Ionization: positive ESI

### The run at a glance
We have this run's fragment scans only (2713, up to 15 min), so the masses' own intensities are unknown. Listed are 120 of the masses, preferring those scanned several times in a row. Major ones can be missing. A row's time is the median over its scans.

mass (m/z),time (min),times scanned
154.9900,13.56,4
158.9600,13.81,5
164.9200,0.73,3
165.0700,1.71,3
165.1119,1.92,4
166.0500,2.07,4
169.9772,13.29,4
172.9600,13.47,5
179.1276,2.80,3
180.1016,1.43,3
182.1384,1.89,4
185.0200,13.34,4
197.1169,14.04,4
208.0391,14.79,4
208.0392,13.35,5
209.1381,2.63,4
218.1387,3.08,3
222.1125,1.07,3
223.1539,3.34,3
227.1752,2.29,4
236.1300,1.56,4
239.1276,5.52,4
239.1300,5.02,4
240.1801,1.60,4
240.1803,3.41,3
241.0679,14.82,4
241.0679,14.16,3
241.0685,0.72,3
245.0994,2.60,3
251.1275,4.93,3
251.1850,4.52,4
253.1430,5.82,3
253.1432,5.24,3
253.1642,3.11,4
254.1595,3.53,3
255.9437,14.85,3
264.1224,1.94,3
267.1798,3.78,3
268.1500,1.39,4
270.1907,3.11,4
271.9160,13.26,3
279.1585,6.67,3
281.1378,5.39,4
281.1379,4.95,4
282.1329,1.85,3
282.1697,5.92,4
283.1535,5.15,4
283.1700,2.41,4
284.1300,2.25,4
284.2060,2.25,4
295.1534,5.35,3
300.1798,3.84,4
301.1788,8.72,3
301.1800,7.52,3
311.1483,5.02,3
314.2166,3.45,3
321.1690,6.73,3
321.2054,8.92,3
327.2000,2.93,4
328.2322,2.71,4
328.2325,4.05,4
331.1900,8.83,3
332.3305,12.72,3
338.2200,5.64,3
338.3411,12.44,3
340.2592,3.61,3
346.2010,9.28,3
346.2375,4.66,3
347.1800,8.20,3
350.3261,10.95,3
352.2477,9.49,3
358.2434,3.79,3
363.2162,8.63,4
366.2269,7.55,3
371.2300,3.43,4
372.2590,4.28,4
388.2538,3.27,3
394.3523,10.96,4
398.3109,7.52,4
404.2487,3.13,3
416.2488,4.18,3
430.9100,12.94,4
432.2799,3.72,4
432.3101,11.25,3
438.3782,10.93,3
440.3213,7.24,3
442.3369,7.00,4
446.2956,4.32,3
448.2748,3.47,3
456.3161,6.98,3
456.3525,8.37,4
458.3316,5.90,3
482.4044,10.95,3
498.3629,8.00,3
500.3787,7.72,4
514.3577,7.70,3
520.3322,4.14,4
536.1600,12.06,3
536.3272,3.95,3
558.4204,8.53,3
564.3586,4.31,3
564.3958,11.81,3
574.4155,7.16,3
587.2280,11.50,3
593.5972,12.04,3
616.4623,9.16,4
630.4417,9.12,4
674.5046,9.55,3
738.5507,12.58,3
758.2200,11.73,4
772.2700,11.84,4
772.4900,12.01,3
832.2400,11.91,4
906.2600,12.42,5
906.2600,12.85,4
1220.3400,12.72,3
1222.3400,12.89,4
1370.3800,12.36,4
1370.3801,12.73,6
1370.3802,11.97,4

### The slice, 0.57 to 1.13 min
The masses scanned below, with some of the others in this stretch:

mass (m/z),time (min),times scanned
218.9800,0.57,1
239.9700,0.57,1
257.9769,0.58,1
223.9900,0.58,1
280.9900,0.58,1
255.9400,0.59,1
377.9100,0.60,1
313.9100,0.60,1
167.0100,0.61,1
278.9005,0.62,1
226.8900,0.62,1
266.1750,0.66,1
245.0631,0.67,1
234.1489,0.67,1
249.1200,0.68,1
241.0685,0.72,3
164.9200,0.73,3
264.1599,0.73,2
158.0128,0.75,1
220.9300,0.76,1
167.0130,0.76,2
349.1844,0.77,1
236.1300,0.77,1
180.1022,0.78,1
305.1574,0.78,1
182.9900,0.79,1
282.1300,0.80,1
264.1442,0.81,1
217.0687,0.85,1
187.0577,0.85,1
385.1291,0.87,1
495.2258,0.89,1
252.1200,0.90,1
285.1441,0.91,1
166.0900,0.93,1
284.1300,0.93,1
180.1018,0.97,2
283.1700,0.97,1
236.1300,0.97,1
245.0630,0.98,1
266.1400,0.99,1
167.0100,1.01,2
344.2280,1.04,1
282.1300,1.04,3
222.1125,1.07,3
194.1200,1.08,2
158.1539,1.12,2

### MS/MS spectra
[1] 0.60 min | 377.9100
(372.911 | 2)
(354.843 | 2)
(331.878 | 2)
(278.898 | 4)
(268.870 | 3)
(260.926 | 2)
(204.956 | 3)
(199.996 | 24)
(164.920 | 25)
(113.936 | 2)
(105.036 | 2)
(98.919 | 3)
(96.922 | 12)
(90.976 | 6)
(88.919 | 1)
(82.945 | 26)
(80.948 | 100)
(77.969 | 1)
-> Likely inorganic or metal-containing ion. (p = 0.65)

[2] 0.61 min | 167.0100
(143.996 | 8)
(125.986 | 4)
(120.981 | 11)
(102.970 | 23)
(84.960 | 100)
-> Probably not a sample metabolite as such: calcium adduct ion, CaC3H8N2O2Na+. (p = 0.86)

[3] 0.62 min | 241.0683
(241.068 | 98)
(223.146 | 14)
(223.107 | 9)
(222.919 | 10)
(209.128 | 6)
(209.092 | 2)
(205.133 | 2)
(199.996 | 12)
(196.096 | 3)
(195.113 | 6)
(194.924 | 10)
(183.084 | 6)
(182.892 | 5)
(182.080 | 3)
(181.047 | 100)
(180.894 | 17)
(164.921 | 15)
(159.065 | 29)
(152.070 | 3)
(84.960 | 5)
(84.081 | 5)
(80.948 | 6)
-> Likely triacetin, CC(=O)OCC(COC(C)=O)OC(C)=O (C9H14O6, [M+Na]+). (p = 0.84). Class: Glycerolipids. This scan alone may not settle the call.
Annotated peaks: 159.065: C7H11O4+ loss of C2H3NaO2 | 181.047: C7H10NaO4+ loss of C2H4O2 | 241.068: C9H14NaO6+ precursor
Ranked candidates for C9H14O6 [M+Na]+: 0.84 triacetin, CC(=O)OCC(COC(C)=O)OC(C)=O | 0.16 other

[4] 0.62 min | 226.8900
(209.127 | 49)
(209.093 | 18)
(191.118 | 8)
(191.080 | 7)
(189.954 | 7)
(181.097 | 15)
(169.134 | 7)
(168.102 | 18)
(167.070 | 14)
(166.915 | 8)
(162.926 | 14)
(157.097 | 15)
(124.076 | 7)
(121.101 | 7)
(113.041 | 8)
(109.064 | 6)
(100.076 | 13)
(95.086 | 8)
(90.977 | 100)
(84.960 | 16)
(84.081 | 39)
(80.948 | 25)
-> Likely inorganic or metal-containing ion. This scan alone may not settle the call. (p = 0.77)

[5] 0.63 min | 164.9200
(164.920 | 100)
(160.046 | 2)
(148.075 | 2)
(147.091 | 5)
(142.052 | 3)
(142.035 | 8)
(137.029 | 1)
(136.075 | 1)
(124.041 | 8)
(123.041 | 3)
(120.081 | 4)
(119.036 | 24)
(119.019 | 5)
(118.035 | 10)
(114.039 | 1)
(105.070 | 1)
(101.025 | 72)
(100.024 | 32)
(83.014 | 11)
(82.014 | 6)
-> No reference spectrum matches. No formula scored well.

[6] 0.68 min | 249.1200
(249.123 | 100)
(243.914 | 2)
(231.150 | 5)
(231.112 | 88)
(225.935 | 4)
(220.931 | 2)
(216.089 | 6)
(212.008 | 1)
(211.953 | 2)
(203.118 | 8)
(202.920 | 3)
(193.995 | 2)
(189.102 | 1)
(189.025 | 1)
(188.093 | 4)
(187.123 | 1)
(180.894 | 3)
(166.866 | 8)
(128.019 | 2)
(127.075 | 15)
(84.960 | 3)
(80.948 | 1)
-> C13H17N2O3+; most likely C13H16N2O3 as [M+H]+. No structure assigned. (p = 0.73).
Annotated peaks: 127.075: C7H11O2+ loss of C6H6N2O | 203.118: C12H15N2O+ loss of CH2O2 | 231.112: C13H15N2O2+ loss of H2O | 249.123: C13H17N2O3+ precursor

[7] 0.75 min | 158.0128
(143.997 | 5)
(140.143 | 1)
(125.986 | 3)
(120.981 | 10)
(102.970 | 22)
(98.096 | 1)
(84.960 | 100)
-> Probably not a sample metabolite as such: calcium adduct ion, CaC4H8NO3+. (p = 0.67)

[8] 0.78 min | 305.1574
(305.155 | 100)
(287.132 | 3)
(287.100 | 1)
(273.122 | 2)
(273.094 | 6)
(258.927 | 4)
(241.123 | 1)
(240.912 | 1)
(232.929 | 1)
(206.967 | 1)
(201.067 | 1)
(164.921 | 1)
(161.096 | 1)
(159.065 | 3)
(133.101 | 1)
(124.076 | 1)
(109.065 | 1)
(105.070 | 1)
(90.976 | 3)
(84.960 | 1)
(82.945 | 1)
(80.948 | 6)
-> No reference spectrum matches. No formula scored well. Fragments with one fitting formula: 159.065 C7H11O4+, 124.076 C7H10NO+, 109.065 C7H9O+, 105.070 C8H9+.

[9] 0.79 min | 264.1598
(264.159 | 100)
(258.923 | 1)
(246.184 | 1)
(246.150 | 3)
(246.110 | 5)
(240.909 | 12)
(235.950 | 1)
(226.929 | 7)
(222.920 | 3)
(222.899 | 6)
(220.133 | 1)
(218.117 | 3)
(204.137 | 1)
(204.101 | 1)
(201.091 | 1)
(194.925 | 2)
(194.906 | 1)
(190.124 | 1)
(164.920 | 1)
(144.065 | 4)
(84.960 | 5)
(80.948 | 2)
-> Best ion formula, uncertain: C15H22NO3+. This scan alone may not settle the call.

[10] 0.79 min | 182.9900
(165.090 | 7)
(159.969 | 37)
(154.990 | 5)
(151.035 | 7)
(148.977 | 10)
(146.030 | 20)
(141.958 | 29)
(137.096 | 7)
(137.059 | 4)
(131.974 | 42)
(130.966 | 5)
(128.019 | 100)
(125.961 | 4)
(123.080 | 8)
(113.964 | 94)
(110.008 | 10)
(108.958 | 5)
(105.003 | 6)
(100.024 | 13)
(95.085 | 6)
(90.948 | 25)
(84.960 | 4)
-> Likely inorganic or metal-containing ion. This scan alone may not settle the call. (p = 0.78)

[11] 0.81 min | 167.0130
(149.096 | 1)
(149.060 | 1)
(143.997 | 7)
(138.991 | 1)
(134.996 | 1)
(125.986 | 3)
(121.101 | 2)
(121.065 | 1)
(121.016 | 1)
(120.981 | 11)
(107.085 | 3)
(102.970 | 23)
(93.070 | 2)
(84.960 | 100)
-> Likely inorganic or metal-containing ion. (p = 0.80)

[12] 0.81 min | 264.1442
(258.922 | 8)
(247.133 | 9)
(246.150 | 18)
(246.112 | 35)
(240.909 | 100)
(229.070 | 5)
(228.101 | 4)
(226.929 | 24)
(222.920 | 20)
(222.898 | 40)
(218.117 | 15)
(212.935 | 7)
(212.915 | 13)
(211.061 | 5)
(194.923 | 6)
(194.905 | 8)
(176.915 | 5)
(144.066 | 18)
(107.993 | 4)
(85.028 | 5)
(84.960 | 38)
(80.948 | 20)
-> Likely inorganic or metal-containing ion. This scan alone may not settle the call. (p = 0.62)

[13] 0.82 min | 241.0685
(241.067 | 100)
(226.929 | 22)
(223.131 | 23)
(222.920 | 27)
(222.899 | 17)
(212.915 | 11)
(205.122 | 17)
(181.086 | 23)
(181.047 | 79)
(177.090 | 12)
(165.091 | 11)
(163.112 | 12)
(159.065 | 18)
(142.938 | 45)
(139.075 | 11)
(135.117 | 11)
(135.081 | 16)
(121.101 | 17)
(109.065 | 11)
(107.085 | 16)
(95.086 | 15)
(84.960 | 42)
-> [M+Na]+ of C9H14O6; probably triacetin, CC(=O)OCC(COC(C)=O)OC(C)=O or a near isomer.

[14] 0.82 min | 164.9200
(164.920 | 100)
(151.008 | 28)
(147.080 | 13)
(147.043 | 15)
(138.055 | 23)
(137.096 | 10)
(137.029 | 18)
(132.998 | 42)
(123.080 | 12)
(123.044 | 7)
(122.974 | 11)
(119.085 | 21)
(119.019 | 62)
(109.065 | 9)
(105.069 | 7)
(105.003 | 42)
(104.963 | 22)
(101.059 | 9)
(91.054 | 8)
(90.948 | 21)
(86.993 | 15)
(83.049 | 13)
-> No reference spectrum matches. No formula scored well.

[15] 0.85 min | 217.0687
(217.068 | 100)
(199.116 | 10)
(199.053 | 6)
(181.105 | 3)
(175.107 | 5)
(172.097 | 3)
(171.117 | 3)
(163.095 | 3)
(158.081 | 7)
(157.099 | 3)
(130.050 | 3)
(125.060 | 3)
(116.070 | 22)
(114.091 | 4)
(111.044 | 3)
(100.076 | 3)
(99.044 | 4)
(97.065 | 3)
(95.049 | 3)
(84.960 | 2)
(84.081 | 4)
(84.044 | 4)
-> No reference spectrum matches. No formula scored well. Fragments with one fitting formula: 95.049 C6H7O+, 84.044 C4H6NO+. Often a marker: 84.044 (glutamate or glutamine fragment); isomers are possible.

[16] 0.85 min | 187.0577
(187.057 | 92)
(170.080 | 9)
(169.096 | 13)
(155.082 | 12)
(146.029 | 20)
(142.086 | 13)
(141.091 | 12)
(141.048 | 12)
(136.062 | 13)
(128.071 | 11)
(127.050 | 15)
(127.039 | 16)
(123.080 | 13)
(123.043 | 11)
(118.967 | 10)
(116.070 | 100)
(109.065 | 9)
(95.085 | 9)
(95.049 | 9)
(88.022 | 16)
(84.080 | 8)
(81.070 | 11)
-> Best ion formula, uncertain: C6H12NaO5+. This scan alone may not settle the call.

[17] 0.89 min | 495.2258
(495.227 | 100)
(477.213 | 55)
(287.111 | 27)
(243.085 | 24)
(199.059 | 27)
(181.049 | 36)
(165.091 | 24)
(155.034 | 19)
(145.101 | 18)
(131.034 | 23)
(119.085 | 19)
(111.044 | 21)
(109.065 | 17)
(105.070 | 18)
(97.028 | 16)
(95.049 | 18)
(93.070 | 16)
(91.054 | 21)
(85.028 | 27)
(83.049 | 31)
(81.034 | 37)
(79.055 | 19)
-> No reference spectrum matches. Candidate ion formulas, none certain: C22H39O10S+ 0.61. Assuming C22H39O10S+: assigned product ions: 477.213 C22H37O9S+, 287.111 C13H19O7+, 243.085 C11H15O6+, 199.059 C9H11O5+, 181.049 C9H9O4+, 165.091 C10H13O2+, 155.034 C7H7O4+, 131.034 C5H7O4+, 119.085 C9H11+, 111.044 C6H7O2+, 109.065 C7H9O+, 105.070 C8H9+, 97.028 C5H5O2+, 95.049 C6H7O+, 93.070 C7H9+, 91.054 C7H7+, 85.028 C4H5O2+, 83.049 C5H7O+, 81.034 C5H5O+, 79.055 C6H7+.

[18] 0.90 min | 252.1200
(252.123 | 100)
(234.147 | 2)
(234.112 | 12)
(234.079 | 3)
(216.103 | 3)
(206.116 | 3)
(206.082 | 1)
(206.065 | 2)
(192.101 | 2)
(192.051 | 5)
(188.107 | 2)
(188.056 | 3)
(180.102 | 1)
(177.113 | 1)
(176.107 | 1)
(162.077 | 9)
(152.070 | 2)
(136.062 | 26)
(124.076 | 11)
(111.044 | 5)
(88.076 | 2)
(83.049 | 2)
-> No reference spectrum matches. No formula scored well. Fragments with one fitting formula: 162.077 C7H8N5+, 136.062 C5H6N5+, 124.076 C7H10NO+, 111.044 C6H7O2+, 88.076 C4H10NO+, 83.049 C5H7O+. Often a marker: 136.062 (protonated adenine); isomers are possible.

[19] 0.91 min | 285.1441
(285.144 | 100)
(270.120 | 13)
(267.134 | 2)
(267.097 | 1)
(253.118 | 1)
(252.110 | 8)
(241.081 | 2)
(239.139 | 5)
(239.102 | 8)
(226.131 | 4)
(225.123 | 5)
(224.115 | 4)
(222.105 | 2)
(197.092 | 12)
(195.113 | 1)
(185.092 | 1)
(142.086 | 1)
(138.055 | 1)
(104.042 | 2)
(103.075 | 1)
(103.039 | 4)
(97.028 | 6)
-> Likely Palythene, CC=CNC1=C(OC)C(=NCC(=O)O)CC(O)(CO)C1 (C13H20N2O5, [M+H]+). (p = 0.73).
Annotated peaks: 97.028: C5H5O2+ loss of C8H16N2O3 | 103.039: C4H7O3+ loss of C9H14N2O2 | 103.075: C5H11O2+ loss of C8H10N2O3 | 138.055: C7H8NO2+ loss of C6H13NO3 | 142.086: C7H12NO2+ loss of C6H9NO3 | 185.092: C8H13N2O3+ loss of C5H8O2 | 195.113: C10H15N2O2+ loss of C3H6O3 | 197.092: C9H13N2O3+ loss of C4H8O2 | 224.115: C11H16N2O3+• | 225.123: C11H17N2O3+ (piece *N=C1CC(O)(CO)CC(NC=CC)=C1OC) | 226.131: C11H18N2O3+• | 239.102: C11H15N2O4+ loss of C2H6O | 239.139: C12H19N2O3+ loss of CH2O2 | 241.081: C10H13N2O5+ loss of C3H8 | 252.110: C12H16N2O4+• | 253.118: C12H17N2O4+ loss of CH4O | 267.134: C13H19N2O4+ loss of H2O | 270.120: C12H18N2O5+• | 285.144: C13H21N2O5+ precursor
Ranked candidates for C13H20N2O5 [M+H]+: 0.73 Palythene, CC=CNC1=C(OC)C(=NCC(=O)O)CC(O)(CO)C1 | 0.27 other

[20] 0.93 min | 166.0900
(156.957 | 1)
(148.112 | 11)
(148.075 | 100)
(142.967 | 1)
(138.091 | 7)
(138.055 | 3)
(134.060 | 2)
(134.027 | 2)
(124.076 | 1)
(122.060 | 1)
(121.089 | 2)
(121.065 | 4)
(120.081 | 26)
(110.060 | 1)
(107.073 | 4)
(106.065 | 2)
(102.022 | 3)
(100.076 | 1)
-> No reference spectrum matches. No formula scored well.

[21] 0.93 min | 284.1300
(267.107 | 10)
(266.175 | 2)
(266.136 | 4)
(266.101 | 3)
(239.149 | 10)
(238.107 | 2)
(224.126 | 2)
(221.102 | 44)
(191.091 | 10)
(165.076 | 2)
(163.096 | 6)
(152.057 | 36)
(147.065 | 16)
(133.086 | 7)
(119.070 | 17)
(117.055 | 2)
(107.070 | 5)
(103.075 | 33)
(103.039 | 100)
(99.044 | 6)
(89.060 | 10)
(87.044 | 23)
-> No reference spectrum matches. No formula scored well. Fragments with one fitting formula: 119.070 C5H11O3+, 103.075 C5H11O2+, 103.039 C4H7O3+, 99.044 C5H7O2+, 89.060 C4H9O2+, 87.044 C4H7O2+.

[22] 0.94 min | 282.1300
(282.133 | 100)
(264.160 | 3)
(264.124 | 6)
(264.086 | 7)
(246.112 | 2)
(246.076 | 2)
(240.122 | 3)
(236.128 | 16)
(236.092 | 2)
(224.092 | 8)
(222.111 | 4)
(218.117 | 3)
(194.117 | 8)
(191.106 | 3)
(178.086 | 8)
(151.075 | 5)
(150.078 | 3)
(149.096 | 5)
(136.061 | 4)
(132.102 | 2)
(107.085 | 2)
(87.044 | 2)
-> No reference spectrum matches. No formula scored well. Fragments with one fitting formula: 136.061 C5H6N5+, 132.102 C6H14NO2+, 107.085 C8H11+, 87.044 C4H7O2+. Often a marker: 136.061 (protonated adenine); isomers are possible.

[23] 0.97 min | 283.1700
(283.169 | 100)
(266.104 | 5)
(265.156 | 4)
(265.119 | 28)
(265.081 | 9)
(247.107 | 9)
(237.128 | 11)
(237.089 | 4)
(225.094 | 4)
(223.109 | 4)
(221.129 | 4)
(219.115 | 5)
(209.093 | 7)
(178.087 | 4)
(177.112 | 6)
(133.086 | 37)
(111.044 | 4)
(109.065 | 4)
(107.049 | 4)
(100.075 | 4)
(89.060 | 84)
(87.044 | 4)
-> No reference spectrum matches. No formula scored well. Mass differences fit C2H6O to 237.128. Fragments with one fitting formula: 89.060 C4H9O2+. Often a marker: 89.060 (polyethylene glycol unit); isomers are possible.

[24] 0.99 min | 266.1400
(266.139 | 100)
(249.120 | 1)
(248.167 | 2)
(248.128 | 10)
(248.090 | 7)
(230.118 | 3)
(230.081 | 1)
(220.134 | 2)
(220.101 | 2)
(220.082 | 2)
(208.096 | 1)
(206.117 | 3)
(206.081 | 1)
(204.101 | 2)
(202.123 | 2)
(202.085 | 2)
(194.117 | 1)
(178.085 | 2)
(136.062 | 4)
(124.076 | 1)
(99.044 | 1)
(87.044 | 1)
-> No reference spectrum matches. No formula scored well. Mass differences fit 2 H2O to 230.118, CH2O2 to 220.134, CH2O2 + H2O to 202.123. Fragments with one fitting formula: 136.062 C5H6N5+, 124.076 C7H10NO+, 99.044 C5H7O2+, 87.044 C4H7O2+. Often a marker: 136.062 (protonated adenine); isomers are possible.

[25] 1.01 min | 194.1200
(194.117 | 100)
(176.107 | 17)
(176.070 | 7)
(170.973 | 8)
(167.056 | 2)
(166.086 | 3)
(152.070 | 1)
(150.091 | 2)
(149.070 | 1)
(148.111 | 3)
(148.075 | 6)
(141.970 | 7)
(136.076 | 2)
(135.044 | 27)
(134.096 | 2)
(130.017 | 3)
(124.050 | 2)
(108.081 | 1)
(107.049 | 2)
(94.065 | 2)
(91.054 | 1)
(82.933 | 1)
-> C11H16NO2+; most likely C11H15NO2 as [M+H]+. No structure assigned. (p = 0.76).
Annotated peaks: 91.054: C7H7+ loss of C4H9NO2 | 94.065: C6H8N+ loss of C5H8O2 | 107.049: C7H7O+ loss of C4H9NO | 108.081: C7H10N+ loss of C4H6O2 | 134.096: C9H12N+ loss of C2H4O2 | 135.044: C8H7O2+ loss of C3H9N | 136.076: C8H10NO+ loss of C3H6O | 148.075: C9H10NO+ loss of C2H6O | 148.111: C10H14N+ loss of CH2O2 | 150.091: C9H12NO+ loss of C2H4O | 152.070: C8H10NO2+ loss of C3H6 | 166.086: C9H12NO2+ loss of C2H4 | 176.107: C11H14NO+ loss of H2O | 194.117: C11H16NO2+ precursor

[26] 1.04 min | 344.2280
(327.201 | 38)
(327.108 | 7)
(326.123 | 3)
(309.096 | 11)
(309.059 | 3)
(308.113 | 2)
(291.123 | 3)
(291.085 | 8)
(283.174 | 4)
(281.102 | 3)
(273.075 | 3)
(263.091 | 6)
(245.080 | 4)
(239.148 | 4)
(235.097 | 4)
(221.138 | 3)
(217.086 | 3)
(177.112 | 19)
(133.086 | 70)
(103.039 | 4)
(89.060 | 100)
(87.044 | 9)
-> [M+NH4]+ of C14H30O8; probably heptaethylene glycol, OCCOCCOCCOCCOCCOCCOCCO or a near isomer. (p = 0.89).
Annotated peaks: 87.044: C4H7O2+ | 89.060: C4H9O2+ | 177.112: C8H17O4+ | 327.201: C14H31O8+ loss of NH3
Ranked candidates for C14H30O8 [M+NH4]+: 0.14 heptaethylene glycol, OCCOCCOCCOCCOCCOCCOCCO | 0.86 other

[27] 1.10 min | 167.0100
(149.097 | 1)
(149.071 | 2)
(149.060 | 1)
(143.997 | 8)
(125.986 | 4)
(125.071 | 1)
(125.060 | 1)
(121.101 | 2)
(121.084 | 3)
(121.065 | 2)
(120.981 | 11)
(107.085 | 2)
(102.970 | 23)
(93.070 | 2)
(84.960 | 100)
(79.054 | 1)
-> Probably not a sample metabolite as such: calcium adduct ion, CaC3H8N2O2Na+. (p = 0.86)

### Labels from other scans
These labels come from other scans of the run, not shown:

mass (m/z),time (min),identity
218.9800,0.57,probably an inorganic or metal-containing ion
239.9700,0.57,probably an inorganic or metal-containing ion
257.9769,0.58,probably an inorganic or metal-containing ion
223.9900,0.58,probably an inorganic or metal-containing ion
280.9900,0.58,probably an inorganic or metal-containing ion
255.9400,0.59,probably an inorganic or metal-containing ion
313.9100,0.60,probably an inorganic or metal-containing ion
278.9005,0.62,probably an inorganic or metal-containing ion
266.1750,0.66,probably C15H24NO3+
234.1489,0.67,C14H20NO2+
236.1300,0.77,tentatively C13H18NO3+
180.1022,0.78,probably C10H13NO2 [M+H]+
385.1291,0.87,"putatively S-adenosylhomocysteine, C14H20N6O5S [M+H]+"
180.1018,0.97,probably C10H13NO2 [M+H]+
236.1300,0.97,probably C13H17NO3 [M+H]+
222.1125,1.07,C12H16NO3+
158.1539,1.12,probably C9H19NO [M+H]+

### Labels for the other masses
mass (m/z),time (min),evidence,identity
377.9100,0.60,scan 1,probably an inorganic or metal-containing ion
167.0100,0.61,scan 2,probably a calcium adduct ion
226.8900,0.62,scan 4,probably an inorganic or metal-containing ion
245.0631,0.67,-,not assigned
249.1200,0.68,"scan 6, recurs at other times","probably C13H16N2O3 [M+H]+ (perhaps background, or a peak's tail)"
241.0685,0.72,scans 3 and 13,"likely triacetin, C9H14O6 [M+Na]+"
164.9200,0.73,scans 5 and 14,not assigned
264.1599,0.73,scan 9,tentatively C15H22NO3+
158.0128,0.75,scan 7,probably a calcium adduct ion
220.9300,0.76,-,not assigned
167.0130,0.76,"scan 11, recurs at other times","probably an inorganic or metal-containing ion (perhaps background, or a peak's tail)"
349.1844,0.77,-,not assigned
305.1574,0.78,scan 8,not assigned
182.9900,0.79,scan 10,probably an inorganic or metal-containing ion
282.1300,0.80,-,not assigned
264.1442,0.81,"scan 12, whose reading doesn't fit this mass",not assigned
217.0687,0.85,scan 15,not assigned
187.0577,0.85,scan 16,tentatively C6H12NaO5+
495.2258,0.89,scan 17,not assigned
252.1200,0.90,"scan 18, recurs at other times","not assigned (perhaps background, or a peak's tail)"
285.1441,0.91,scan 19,"likely Palythene, C13H20N2O5 [M+H]+"
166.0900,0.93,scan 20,not assigned
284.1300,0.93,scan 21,not assigned
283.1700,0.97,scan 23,not assigned
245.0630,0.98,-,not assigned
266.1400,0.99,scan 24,not assigned
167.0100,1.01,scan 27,probably a calcium adduct ion
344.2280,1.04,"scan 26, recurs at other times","likely heptaethylene glycol or an isomer, C14H30O8 [M+NH4]+, usually a lab contaminant (perhaps background, or a peak's tail)"
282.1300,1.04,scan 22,not assigned
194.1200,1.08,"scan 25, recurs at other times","probably C11H15NO2 [M+H]+ (perhaps background, or a peak's tail)"